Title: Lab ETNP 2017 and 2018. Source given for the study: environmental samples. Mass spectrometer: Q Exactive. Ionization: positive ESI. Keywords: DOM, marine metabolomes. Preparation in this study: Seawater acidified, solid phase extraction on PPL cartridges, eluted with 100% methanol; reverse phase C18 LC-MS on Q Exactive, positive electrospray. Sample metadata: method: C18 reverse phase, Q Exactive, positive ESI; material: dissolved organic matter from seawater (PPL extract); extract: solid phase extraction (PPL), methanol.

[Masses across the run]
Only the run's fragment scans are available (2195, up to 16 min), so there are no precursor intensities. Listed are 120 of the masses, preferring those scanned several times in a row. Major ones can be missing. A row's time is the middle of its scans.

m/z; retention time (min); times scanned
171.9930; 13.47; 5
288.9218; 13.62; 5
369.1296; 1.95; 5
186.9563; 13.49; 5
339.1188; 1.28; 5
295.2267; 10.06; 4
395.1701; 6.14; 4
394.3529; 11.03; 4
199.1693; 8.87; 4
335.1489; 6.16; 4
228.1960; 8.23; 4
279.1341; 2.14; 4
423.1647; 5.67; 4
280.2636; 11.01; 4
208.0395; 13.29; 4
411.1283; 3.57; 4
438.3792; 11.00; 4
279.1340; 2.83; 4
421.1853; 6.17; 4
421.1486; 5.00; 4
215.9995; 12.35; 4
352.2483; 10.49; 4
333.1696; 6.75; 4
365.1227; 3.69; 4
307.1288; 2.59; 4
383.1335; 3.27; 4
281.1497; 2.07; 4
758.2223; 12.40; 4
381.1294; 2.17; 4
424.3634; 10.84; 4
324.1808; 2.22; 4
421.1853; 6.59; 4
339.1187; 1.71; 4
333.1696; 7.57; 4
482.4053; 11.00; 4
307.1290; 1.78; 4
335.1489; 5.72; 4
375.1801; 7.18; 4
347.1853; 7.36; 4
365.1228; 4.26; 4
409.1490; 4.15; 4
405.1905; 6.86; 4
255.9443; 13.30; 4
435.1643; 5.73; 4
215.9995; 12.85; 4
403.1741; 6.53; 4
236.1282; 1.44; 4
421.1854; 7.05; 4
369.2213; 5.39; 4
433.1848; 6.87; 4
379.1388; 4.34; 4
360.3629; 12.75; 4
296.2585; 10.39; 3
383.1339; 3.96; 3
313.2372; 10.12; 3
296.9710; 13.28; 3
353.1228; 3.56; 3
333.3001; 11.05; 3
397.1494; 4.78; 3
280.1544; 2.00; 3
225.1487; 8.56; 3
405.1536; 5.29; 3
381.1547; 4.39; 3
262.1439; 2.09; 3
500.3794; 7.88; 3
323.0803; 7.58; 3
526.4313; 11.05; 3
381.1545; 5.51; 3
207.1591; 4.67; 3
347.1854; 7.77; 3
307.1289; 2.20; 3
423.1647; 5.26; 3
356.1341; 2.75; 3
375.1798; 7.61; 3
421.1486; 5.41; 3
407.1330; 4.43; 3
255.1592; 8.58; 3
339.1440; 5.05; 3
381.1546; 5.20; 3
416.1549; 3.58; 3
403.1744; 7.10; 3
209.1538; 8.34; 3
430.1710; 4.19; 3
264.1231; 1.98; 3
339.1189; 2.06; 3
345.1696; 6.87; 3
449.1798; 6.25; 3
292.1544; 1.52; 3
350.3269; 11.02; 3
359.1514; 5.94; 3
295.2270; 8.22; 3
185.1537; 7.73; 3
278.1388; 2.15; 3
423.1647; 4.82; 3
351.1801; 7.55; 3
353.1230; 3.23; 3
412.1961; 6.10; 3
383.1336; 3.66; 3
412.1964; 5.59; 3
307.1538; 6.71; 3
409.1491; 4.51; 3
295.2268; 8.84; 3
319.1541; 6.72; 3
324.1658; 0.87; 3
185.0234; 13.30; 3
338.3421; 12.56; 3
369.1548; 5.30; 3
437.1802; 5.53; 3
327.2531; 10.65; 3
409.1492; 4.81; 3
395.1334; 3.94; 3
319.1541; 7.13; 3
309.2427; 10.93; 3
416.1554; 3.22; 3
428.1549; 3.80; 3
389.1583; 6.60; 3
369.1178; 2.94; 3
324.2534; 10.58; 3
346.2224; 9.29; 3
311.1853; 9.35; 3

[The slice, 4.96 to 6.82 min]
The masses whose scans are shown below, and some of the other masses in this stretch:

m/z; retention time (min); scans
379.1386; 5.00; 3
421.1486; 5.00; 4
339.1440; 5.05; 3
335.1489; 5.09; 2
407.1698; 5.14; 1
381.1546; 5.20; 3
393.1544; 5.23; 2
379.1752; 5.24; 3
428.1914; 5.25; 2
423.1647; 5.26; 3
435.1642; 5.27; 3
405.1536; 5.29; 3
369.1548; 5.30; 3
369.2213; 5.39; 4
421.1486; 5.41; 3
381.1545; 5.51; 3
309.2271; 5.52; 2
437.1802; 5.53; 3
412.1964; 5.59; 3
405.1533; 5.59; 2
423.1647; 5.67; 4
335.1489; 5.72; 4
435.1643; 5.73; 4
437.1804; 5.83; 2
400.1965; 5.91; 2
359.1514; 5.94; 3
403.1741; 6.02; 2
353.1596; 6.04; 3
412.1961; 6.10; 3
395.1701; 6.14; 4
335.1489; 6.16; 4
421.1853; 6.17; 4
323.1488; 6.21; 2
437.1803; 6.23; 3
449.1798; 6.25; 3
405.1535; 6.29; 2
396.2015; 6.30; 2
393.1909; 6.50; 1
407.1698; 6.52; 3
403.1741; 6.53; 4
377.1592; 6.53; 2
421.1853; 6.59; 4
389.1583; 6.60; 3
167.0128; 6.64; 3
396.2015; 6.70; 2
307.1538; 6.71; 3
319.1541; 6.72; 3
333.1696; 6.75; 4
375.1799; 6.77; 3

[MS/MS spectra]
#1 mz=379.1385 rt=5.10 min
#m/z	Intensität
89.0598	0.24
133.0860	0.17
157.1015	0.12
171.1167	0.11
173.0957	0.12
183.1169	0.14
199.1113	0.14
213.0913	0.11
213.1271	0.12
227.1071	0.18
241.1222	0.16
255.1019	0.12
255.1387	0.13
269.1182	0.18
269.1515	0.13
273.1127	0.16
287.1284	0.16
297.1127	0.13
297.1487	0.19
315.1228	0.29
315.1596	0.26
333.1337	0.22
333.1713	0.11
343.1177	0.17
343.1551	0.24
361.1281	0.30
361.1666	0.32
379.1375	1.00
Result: Composition C19H23O8+; not identified further. Confidence 0.98.
Fragment ions:
  89.0598 C4H9O2+
  133.0860 C6H13O3+
  157.1015 C12H13+
  171.1167 C13H15+
  173.0957 C12H13O+
  183.1169 C14H15+
  199.1113 C14H15O+
  213.0913 C14H13O2+
  213.1271 C15H17O+
  227.1071 C15H15O2+
  241.1222 C16H17O2+
  255.1019 C16H15O3+
  255.1387 C17H19O2+
  269.1182 C17H17O3+
  273.1127 C16H17O4+
  287.1284 C17H19O4+
  297.1127 C18H17O4+
  315.1228 C18H19O5+
  333.1337 C18H21O6+
  343.1177 C19H19O6+
  361.1281 C19H21O7+
  379.1375 C19H23O8+ (precursor)

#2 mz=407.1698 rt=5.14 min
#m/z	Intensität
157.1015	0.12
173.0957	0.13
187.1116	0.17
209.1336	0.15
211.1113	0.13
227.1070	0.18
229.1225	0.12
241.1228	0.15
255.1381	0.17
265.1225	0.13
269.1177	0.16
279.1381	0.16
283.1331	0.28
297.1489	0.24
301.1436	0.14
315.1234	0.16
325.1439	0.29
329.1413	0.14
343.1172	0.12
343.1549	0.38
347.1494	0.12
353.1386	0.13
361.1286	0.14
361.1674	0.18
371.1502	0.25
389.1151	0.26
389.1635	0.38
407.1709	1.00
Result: Likely formula C21H26O8 ([M+H]+, ion C21H27O8+). Confidence 0.85.
Fragment ions:
  157.1015 C12H13+
  173.0957 C12H13O+
  187.1116 C13H15O+
  209.1336 C16H17+
  211.1113 C15H15O+
  227.1070 C15H15O2+
  229.1225 C15H17O2+
  241.1228 C16H17O2+
  255.1381 C17H19O2+
  265.1225 C18H17O2+
  269.1177 C17H17O3+
  279.1381 C19H19O2+
  283.1331 C18H19O3+
  297.1489 C19H21O3+
  301.1436 C18H21O4+
  315.1234 C18H19O5+
  325.1439 C20H21O4+
  343.1172 C19H19O6+
  343.1549 C20H23O5+
  347.1494 C19H23O6+
  353.1386 C21H21O5+
  361.1286 C19H21O7+
  371.1502 C21H23O6+
  407.1709 C21H27O8+ (precursor)

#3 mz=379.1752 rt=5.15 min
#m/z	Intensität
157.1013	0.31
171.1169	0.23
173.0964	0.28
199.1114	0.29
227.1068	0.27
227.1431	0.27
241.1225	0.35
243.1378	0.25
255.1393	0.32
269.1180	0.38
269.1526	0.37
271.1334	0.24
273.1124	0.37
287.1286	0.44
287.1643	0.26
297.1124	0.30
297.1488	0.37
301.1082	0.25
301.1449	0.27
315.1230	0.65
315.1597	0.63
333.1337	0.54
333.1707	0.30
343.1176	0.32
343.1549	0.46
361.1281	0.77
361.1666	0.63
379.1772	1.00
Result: Likely formula C20H26O7 ([M+H]+, ion C20H27O7+). Confidence 0.93.
Fragment ions:
  157.1013 C12H13+
  171.1169 C13H15+
  173.0964 C12H13O+
  199.1114 C14H15O+
  227.1068 C15H15O2+
  227.1431 C16H19O+
  241.1225 C16H17O2+
  243.1378 C16H19O2+
  269.1180 C17H17O3+
  271.1334 C17H19O3+
  273.1124 C16H17O4+
  287.1286 C17H19O4+
  287.1643 C18H23O3+
  297.1124 C18H17O4+
  297.1488 C19H21O3+
  301.1082 C17H17O5+
  315.1230 C18H19O5+
  315.1597 C19H23O4+
  333.1337 C18H21O6+
  333.1707 C19H25O5+
  343.1549 C20H23O5+
  379.1772 C20H27O7+ (precursor)

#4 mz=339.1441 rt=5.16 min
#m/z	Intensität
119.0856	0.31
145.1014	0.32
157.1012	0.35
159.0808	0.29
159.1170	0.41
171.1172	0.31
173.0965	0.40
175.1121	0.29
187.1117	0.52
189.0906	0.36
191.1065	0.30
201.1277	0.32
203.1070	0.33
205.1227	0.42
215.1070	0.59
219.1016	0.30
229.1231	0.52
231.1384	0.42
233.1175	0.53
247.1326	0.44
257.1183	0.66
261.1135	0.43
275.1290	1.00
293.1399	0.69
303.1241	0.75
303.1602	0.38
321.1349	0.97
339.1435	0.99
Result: Likely formula C17H22O7 ([M+H]+, ion C17H23O7+). Confidence 0.97.
Fragment ions:
  119.0856 C9H11+
  145.1014 C11H13+
  157.1012 C12H13+
  159.0808 C11H11O+
  159.1170 C12H15+
  171.1172 C13H15+
  173.0965 C12H13O+
  175.1121 C12H15O+
  187.1117 C13H15O+
  189.0906 C12H13O2+
  191.1065 C12H15O2+
  201.1277 C14H17O+
  203.1070 C13H15O2+
  205.1227 C13H17O2+
  215.1070 C14H15O2+
  219.1016 C13H15O3+
  229.1231 C15H17O2+
  231.1384 C15H19O2+
  233.1175 C14H17O3+
  247.1326 C15H19O3+
  257.1183 C16H17O3+
  339.1435 C17H23O7+ (precursor)

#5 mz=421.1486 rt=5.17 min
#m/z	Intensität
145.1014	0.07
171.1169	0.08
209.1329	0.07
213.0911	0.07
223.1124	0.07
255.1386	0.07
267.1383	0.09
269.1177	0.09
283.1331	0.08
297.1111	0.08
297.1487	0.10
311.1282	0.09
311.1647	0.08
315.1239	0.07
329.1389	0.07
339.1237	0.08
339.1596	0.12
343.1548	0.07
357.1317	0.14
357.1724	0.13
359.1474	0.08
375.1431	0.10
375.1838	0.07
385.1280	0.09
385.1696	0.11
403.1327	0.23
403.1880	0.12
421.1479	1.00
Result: Tentative composition C21H25O9+. This scan alone may not settle the call. Confidence 0.86.
Fragment ions:
  145.1014 C11H13+
  171.1169 C13H15+
  209.1329 C16H17+
  213.0911 C14H13O2+
  223.1124 C16H15O+
  255.1386 C17H19O2+
  267.1383 C18H19O2+
  269.1177 C17H17O3+
  283.1331 C18H19O3+
  297.1487 C19H21O3+
  311.1282 C19H19O4+
  315.1239 C18H19O5+
  329.1389 C19H21O5+
  339.1237 C20H19O5+
  343.1548 C20H23O5+
  375.1431 C20H23O7+
  385.1280 C21H21O7+
  421.1479 C21H25O9+ (precursor)

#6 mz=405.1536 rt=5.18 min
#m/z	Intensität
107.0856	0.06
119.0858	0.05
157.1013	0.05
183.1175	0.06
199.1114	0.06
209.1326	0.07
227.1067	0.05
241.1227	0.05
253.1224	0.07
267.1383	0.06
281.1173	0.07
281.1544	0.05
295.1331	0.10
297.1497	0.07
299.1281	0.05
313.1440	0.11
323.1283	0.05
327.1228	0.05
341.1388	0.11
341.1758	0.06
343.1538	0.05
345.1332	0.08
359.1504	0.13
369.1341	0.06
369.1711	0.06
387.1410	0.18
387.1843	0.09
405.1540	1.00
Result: Tentative composition C21H25O8+. This scan alone may not settle the call. Confidence 0.79.
Fragment ions:
  107.0856 C8H11+
  119.0858 C9H11+
  157.1013 C12H13+
  183.1175 C14H15+
  199.1114 C14H15O+
  209.1326 C16H17+
  227.1067 C15H15O2+
  241.1227 C16H17O2+
  253.1224 C17H17O2+
  267.1383 C18H19O2+
  281.1173 C18H17O3+
  281.1544 C19H21O2+
  295.1331 C19H19O3+
  297.1497 C19H21O3+
  299.1281 C18H19O4+
  313.1440 C19H21O4+
  323.1283 C20H19O4+
  327.1228 C19H19O5+
  341.1388 C20H21O5+
  343.1538 C20H23O5+
  345.1332 C19H21O6+
  359.1504 C20H23O6+
  369.1341 C21H21O6+
  405.1540 C21H25O8+ (precursor)

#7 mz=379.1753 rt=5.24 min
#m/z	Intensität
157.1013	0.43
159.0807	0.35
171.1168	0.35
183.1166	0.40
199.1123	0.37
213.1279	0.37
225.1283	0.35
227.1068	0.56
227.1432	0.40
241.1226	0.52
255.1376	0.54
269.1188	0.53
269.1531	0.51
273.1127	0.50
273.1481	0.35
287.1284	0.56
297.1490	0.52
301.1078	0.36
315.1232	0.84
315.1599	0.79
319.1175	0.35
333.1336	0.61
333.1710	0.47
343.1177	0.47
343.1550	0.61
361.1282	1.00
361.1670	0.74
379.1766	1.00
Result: Likely formula C20H26O7 ([M+H]+, ion C20H27O7+). Confidence 0.92.
Fragment ions:
  157.1013 C12H13+
  159.0807 C11H11O+
  171.1168 C13H15+
  183.1166 C14H15+
  199.1123 C14H15O+
  213.1279 C15H17O+
  225.1283 C16H17O+
  227.1068 C15H15O2+
  227.1432 C16H19O+
  241.1226 C16H17O2+
  255.1376 C17H19O2+
  269.1531 C18H21O2+
  273.1127 C16H17O4+
  273.1481 C17H21O3+
  287.1284 C17H19O4+
  297.1490 C19H21O3+
  301.1078 C17H17O5+
  315.1232 C18H19O5+
  315.1599 C19H23O4+
  319.1175 C17H19O6+
  333.1336 C18H21O6+
  333.1710 C19H25O5+
  343.1550 C20H23O5+
  379.1766 C20H27O7+ (precursor)

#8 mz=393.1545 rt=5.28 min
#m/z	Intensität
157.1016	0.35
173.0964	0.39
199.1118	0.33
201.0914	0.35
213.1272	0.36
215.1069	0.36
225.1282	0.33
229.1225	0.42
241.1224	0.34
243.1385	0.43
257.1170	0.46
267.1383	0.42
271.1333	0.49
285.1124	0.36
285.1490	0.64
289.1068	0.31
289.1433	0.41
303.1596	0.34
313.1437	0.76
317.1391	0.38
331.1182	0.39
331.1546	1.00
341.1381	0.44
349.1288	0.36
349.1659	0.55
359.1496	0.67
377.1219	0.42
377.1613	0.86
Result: Tentative composition C20H25O8+. Confidence 0.86.
Fragment ions:
  157.1016 C12H13+
  173.0964 C12H13O+
  199.1118 C14H15O+
  201.0914 C13H13O2+
  213.1272 C15H17O+
  215.1069 C14H15O2+
  225.1282 C16H17O+
  229.1225 C15H17O2+
  241.1224 C16H17O2+
  243.1385 C16H19O2+
  257.1170 C16H17O3+
  267.1383 C18H19O2+
  271.1333 C17H19O3+
  285.1124 C17H17O4+
  285.1490 C18H21O3+
  289.1068 C16H17O5+
  289.1433 C17H21O4+
  303.1596 C18H23O4+
  313.1437 C19H21O4+
  317.1391 C18H21O5+
  331.1182 C18H19O6+
  331.1546 C19H23O5+
  349.1288 C18H21O7+
  349.1659 C19H25O6+

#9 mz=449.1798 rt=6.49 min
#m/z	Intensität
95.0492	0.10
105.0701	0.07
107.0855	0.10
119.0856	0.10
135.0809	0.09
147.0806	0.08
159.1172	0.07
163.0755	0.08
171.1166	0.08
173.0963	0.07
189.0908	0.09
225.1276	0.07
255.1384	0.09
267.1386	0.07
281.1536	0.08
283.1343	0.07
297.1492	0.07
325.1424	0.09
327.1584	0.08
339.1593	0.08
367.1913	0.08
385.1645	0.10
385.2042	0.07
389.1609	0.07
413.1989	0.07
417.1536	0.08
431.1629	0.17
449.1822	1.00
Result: Tentative composition C23H29O9+. This scan alone may not settle the call. Confidence 0.69.
Fragment ions:
  95.0492 C6H7O+
  105.0701 C8H9+
  107.0855 C8H11+
  119.0856 C9H11+
  135.0809 C9H11O+
  147.0806 C10H11O+
  159.1172 C12H15+
  163.0755 C10H11O2+
  171.1166 C13H15+
  173.0963 C12H13O+
  189.0908 C12H13O2+
  225.1276 C16H17O+
  255.1384 C17H19O2+
  267.1386 C18H19O2+
  281.1536 C19H21O2+
  297.1492 C19H21O3+
  327.1584 C20H23O4+
  339.1593 C21H23O4+
  385.1645 C22H25O6+
  389.1609 C21H25O7+
  417.1536 C22H25O8+
  449.1822 C23H29O9+ (precursor)

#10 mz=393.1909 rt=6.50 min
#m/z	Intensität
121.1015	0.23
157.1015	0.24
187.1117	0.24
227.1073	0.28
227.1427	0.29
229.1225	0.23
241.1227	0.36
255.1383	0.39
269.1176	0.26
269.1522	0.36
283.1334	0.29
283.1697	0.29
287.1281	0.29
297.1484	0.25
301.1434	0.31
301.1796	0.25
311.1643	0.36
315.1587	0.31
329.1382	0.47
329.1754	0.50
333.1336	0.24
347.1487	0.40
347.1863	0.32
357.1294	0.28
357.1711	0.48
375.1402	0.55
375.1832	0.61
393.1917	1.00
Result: Likely formula C21H28O7 ([M+H]+, ion C21H29O7+). Confidence 0.86. Class: Prenol lipids.
Fragment ions:
  121.1015 C9H13+
  157.1015 C12H13+
  187.1117 C13H15O+
  227.1073 C15H15O2+
  227.1427 C16H19O+
  229.1225 C15H17O2+
  241.1227 C16H17O2+
  255.1383 C17H19O2+
  283.1334 C18H19O3+
  283.1697 C19H23O2+
  287.1281 C17H19O4+
  297.1484 C19H21O3+
  301.1434 C18H21O4+
  301.1796 C19H25O3+
  311.1643 C20H23O3+
  315.1587 C19H23O4+
  329.1382 C19H21O5+
  329.1754 C20H25O4+
  333.1336 C18H21O6+
  347.1487 C19H23O6+
  347.1863 C20H27O5+
  357.1711 C21H25O5+
  393.1917 C21H29O7+ (precursor)

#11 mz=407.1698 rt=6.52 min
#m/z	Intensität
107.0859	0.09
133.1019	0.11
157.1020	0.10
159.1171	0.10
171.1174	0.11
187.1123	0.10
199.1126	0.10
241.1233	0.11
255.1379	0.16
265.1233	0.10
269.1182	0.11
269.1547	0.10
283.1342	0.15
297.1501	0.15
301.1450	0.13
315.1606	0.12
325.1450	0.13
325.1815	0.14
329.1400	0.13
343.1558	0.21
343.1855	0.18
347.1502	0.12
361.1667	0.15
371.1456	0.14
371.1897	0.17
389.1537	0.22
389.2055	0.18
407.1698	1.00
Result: Likely formula C21H26O8 ([M+H]+, ion C21H27O8+).

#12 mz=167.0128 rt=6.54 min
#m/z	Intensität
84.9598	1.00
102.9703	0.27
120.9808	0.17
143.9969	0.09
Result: Reads as inorganic or metal-containing ion. Confidence 0.80.

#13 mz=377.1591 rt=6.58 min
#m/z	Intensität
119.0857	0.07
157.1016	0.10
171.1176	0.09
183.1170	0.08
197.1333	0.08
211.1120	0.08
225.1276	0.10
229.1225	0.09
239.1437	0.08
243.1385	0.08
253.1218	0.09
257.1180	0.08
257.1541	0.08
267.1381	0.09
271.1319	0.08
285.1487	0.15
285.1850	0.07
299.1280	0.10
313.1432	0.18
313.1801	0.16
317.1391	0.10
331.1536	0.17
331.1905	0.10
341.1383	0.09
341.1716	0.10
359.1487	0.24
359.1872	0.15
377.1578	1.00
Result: [M+H]+ of C20H24O7; a weak lead is Ailanthone, C=C1C(O)C2(O)OCC34C(CC5C(C)=CC(=O)C(O)C5(C)C23)OC(=O)CC14 or something close to it. Confidence 0.50.
Fragment ions:
  119.0857 C9H11+
  157.1016 C12H13+
  171.1176 C13H15+
  183.1170 C14H15+
  197.1333 C15H17+
  211.1120 C15H15O+
  225.1276 C16H17O+
  229.1225 C15H17O2+
  239.1437 C17H19O+
  243.1385 C16H19O2+
  253.1218 C17H17O2+
  257.1180 C16H17O3+
  257.1541 C17H21O2+
  267.1381 C18H19O2+
  285.1487 C18H21O3+
  299.1280 C18H19O4+
  313.1432 C19H21O4+
  317.1391 C18H21O5+
  331.1536 C19H23O5+
  341.1383 C20H21O5+
  359.1487 C20H23O6+
  377.1578 C20H25O7+ (precursor)

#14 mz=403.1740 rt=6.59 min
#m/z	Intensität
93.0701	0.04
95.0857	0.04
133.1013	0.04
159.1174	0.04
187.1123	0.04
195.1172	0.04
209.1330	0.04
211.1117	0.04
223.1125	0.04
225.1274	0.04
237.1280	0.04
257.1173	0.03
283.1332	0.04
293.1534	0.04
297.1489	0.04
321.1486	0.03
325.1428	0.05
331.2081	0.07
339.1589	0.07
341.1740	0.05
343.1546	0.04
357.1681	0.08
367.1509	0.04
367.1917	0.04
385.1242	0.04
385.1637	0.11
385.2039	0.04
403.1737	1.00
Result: Composition C22H27O7+; not identified further. This scan alone may not settle the call. Confidence 0.91.
Fragment ions:
  93.0701 C7H9+
  95.0857 C7H11+
  133.1013 C10H13+
  159.1174 C12H15+
  187.1123 C13H15O+
  195.1172 C15H15+
  209.1330 C16H17+
  211.1117 C15H15O+
  223.1125 C16H15O+
  225.1274 C16H17O+
  237.1280 C17H17O+
  257.1173 C16H17O3+
  283.1332 C18H19O3+
  293.1534 C20H21O2+
  297.1489 C19H21O3+
  321.1486 C21H21O3+
  325.1428 C20H21O4+
  339.1589 C21H23O4+
  341.1740 C21H25O4+
  343.1546 C20H23O5+
  385.1637 C22H25O6+
  403.1737 C22H27O7+ (precursor)

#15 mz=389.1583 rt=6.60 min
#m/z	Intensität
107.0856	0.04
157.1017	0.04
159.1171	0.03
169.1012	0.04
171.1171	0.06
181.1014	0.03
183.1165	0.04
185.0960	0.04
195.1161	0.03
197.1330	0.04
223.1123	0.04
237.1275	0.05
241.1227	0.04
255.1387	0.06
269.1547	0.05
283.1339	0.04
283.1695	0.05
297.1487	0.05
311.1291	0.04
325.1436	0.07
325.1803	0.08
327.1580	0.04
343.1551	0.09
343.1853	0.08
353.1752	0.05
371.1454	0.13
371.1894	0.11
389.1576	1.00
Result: Tentative composition C21H25O7+. This scan alone may not settle the call. Confidence 0.78.
Fragment ions:
  107.0856 C8H11+
  157.1017 C12H13+
  159.1171 C12H15+
  169.1012 C13H13+
  171.1171 C13H15+
  181.1014 C14H13+
  183.1165 C14H15+
  185.0960 C13H13O+
  195.1161 C15H15+
  197.1330 C15H17+
  223.1123 C16H15O+
  237.1275 C17H17O+
  241.1227 C16H17O2+
  255.1387 C17H19O2+
  269.1547 C18H21O2+
  283.1339 C18H19O3+
  283.1695 C19H23O2+
  297.1487 C19H21O3+
  311.1291 C19H19O4+
  325.1436 C20H21O4+
  343.1551 C20H23O5+
  389.1576 C21H25O7+ (precursor)

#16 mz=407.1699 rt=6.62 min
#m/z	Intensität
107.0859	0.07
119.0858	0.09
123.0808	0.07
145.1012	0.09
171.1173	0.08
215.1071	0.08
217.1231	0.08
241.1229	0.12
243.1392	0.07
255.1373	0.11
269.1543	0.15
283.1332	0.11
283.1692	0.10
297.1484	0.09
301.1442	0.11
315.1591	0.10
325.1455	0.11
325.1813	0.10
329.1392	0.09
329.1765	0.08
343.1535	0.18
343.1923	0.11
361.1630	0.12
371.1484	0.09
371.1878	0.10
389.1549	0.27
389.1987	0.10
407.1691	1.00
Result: Likely formula C21H26O8 ([M+H]+, ion C21H27O8+). Confidence 0.84.
Fragment ions:
  107.0859 C8H11+
  119.0858 C9H11+
  123.0808 C8H11O+
  145.1012 C11H13+
  171.1173 C13H15+
  215.1071 C14H15O2+
  217.1231 C14H17O2+
  241.1229 C16H17O2+
  255.1373 C17H19O2+
  269.1543 C18H21O2+
  283.1332 C18H19O3+
  283.1692 C19H23O2+
  297.1484 C19H21O3+
  301.1442 C18H21O4+
  315.1591 C19H23O4+
  329.1392 C19H21O5+
  343.1535 C20H23O5+
  371.1484 C21H23O6+
  407.1691 C21H27O8+ (precursor)

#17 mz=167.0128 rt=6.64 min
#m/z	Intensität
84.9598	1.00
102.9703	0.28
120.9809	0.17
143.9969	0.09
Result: Reads as inorganic or metal-containing ion. Confidence 0.80.

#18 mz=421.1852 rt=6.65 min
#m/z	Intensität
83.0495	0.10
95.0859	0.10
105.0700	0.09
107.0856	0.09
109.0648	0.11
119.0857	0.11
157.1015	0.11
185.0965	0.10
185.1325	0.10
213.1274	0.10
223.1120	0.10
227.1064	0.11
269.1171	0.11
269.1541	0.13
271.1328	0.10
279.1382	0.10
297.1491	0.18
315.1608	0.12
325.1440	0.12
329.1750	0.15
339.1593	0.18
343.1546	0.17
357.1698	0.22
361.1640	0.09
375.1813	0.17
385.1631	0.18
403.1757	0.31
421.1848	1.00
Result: Likely formula C22H28O8 ([M+H]+, ion C22H29O8+). Confidence 0.86.
Fragment ions:
  83.0495 C5H7O+
  95.0859 C7H11+
  105.0700 C8H9+
  107.0856 C8H11+
  109.0648 C7H9O+
  119.0857 C9H11+
  157.1015 C12H13+
  185.0965 C13H13O+
  185.1325 C14H17+
  213.1274 C15H17O+
  223.1120 C16H15O+
  227.1064 C15H15O2+
  269.1171 C17H17O3+
  269.1541 C18H21O2+
  271.1328 C17H19O3+
  279.1382 C19H19O2+
  297.1491 C19H21O3+
  325.1440 C20H21O4+
  329.1750 C20H25O4+
  339.1593 C21H23O4+
  343.1546 C20H23O5+
  357.1698 C21H25O5+
  361.1640 C20H25O6+
  375.1813 C21H27O6+
  403.1757 C22H27O7+
  421.1848 C22H29O8+ (precursor)

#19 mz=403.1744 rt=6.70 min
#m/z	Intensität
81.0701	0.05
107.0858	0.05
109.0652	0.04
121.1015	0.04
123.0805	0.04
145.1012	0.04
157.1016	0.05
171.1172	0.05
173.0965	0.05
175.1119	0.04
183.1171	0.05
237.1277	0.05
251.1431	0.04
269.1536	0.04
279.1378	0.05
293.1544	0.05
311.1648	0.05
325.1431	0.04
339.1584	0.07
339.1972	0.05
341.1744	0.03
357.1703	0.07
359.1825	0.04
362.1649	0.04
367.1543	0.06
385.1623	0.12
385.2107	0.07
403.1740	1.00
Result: Appears at about the same time as scan 18, and together they fit one molecule, C22H28O8, as [M+H]+ there and [M+H-H2O]+ here. That would make the ion C22H27O7+.
Fragment ions:
  81.0701 C6H9+
  107.0858 C8H11+
  109.0652 C7H9O+
  121.1015 C9H13+
  123.0805 C8H11O+
  145.1012 C11H13+
  157.1016 C12H13+
  171.1172 C13H15+
  173.0965 C12H13O+
  175.1119 C12H15O+
  183.1171 C14H15+
  237.1277 C17H17O+
  251.1431 C18H19O+
  269.1536 C18H21O2+
  279.1378 C19H19O2+
  293.1544 C20H21O2+
  311.1648 C20H23O3+
  325.1431 C20H21O4+
  339.1584 C21H23O4+
  341.1744 C21H25O4+
  357.1703 C21H25O5+
  367.1543 C22H23O5+
  403.1740 C22H27O7+ (precursor)

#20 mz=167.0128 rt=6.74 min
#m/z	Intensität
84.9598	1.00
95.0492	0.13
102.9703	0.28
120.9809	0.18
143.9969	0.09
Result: Reads as inorganic or metal-containing ion. Confidence 0.80.

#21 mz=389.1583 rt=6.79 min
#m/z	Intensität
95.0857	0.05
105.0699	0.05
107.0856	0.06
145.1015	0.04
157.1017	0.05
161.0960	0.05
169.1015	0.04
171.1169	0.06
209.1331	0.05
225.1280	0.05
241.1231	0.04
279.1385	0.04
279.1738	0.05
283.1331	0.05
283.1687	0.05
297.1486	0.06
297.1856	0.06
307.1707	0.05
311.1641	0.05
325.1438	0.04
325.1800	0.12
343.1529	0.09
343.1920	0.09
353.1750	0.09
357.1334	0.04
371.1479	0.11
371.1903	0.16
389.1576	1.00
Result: Tentative composition C19H26NaO7+. Confidence 0.74.
Fragment ions:
  95.0857 C7H11+
  105.0699 C8H9+
  107.0856 C8H11+
  145.1015 C11H13+
  157.1017 C12H13+
  161.0960 C11H13O+
  169.1015 C13H13+
  171.1169 C13H15+
  209.1331 C16H17+
  225.1280 C16H17O+
  241.1231 C16H17O2+
  283.1331 C18H19O3+
  297.1486 C19H21O3+
  343.1529 C18H24NaO5+
  371.1479 C19H24NaO6+
  389.1576 C19H26NaO7+ (precursor)

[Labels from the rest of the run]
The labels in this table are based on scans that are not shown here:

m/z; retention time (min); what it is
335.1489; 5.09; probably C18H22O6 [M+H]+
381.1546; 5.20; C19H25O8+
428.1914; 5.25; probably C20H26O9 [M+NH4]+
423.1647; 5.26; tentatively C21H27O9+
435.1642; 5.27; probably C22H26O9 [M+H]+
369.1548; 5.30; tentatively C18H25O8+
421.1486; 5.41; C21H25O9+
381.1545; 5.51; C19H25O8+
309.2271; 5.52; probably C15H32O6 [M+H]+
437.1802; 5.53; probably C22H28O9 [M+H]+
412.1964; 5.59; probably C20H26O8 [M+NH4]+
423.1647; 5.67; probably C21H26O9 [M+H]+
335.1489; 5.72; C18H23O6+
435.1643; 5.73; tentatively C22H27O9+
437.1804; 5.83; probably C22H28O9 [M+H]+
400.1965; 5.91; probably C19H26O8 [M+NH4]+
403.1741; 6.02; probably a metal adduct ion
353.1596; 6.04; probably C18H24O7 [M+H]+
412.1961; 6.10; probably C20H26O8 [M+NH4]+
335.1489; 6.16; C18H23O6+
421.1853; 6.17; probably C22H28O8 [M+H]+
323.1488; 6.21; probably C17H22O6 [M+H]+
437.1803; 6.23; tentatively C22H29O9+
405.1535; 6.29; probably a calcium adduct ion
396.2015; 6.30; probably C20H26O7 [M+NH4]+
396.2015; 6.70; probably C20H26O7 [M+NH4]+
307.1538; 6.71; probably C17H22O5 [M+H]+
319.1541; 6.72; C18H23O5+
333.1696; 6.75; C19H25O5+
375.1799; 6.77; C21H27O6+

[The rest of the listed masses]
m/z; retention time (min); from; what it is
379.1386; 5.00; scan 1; C19H23O8+
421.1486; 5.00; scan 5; tentatively C21H25O9+
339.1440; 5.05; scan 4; probably C17H22O7 [M+H]+
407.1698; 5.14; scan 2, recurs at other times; probably C21H26O8 [M+H]+ (perhaps background, or a peak's tail)
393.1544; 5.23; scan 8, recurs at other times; tentatively C20H25O8+ (perhaps background, or a peak's tail)
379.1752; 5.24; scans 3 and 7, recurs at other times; probably C20H26O7 [M+H]+ (perhaps background, or a peak's tail)
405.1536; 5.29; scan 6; tentatively C21H25O8+
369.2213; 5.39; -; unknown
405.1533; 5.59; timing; probably [M+H-H2O]+ of the molecule that gives 423.1647 (C21H26O9)
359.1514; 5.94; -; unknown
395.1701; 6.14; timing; probably [M+H]+ of the molecule that gives 412.1961 (C20H26O8)
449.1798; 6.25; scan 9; tentatively C23H29O9+
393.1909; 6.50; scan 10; probably C21H28O7 [M+H]+
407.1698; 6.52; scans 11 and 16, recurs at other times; probably C21H26O8 [M+H]+ (perhaps background, or a peak's tail)
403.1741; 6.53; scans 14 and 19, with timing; probably [M+H-H2O]+ of the molecule that gives 421.1853 (C22H28O8)
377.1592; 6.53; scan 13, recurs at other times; tentatively Ailanthone or an isomer, C20H24O7 [M+H]+ (perhaps background, or a peak's tail)
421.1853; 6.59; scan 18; probably C22H28O8 [M+H]+
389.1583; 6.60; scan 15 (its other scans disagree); tentatively C21H25O7+
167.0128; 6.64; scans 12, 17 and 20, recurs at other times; probably an inorganic or metal-containing ion (perhaps background, or a peak's tail)

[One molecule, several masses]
- At 5.67 min, 2 masses probably come from one molecule, C21H26O9: 423.1647 [M+H]+ and 405.1533 [M+H-H2O]+.
- At 6.10 min, 2 masses probably come from one molecule, C20H26O8: 412.1961 [M+NH4]+ and 395.1701 [M+H]+.
- At 6.59 min, 2 masses probably come from one molecule, C22H28O8: 421.1853 [M+H]+ and 403.1741 [M+H-H2O]+.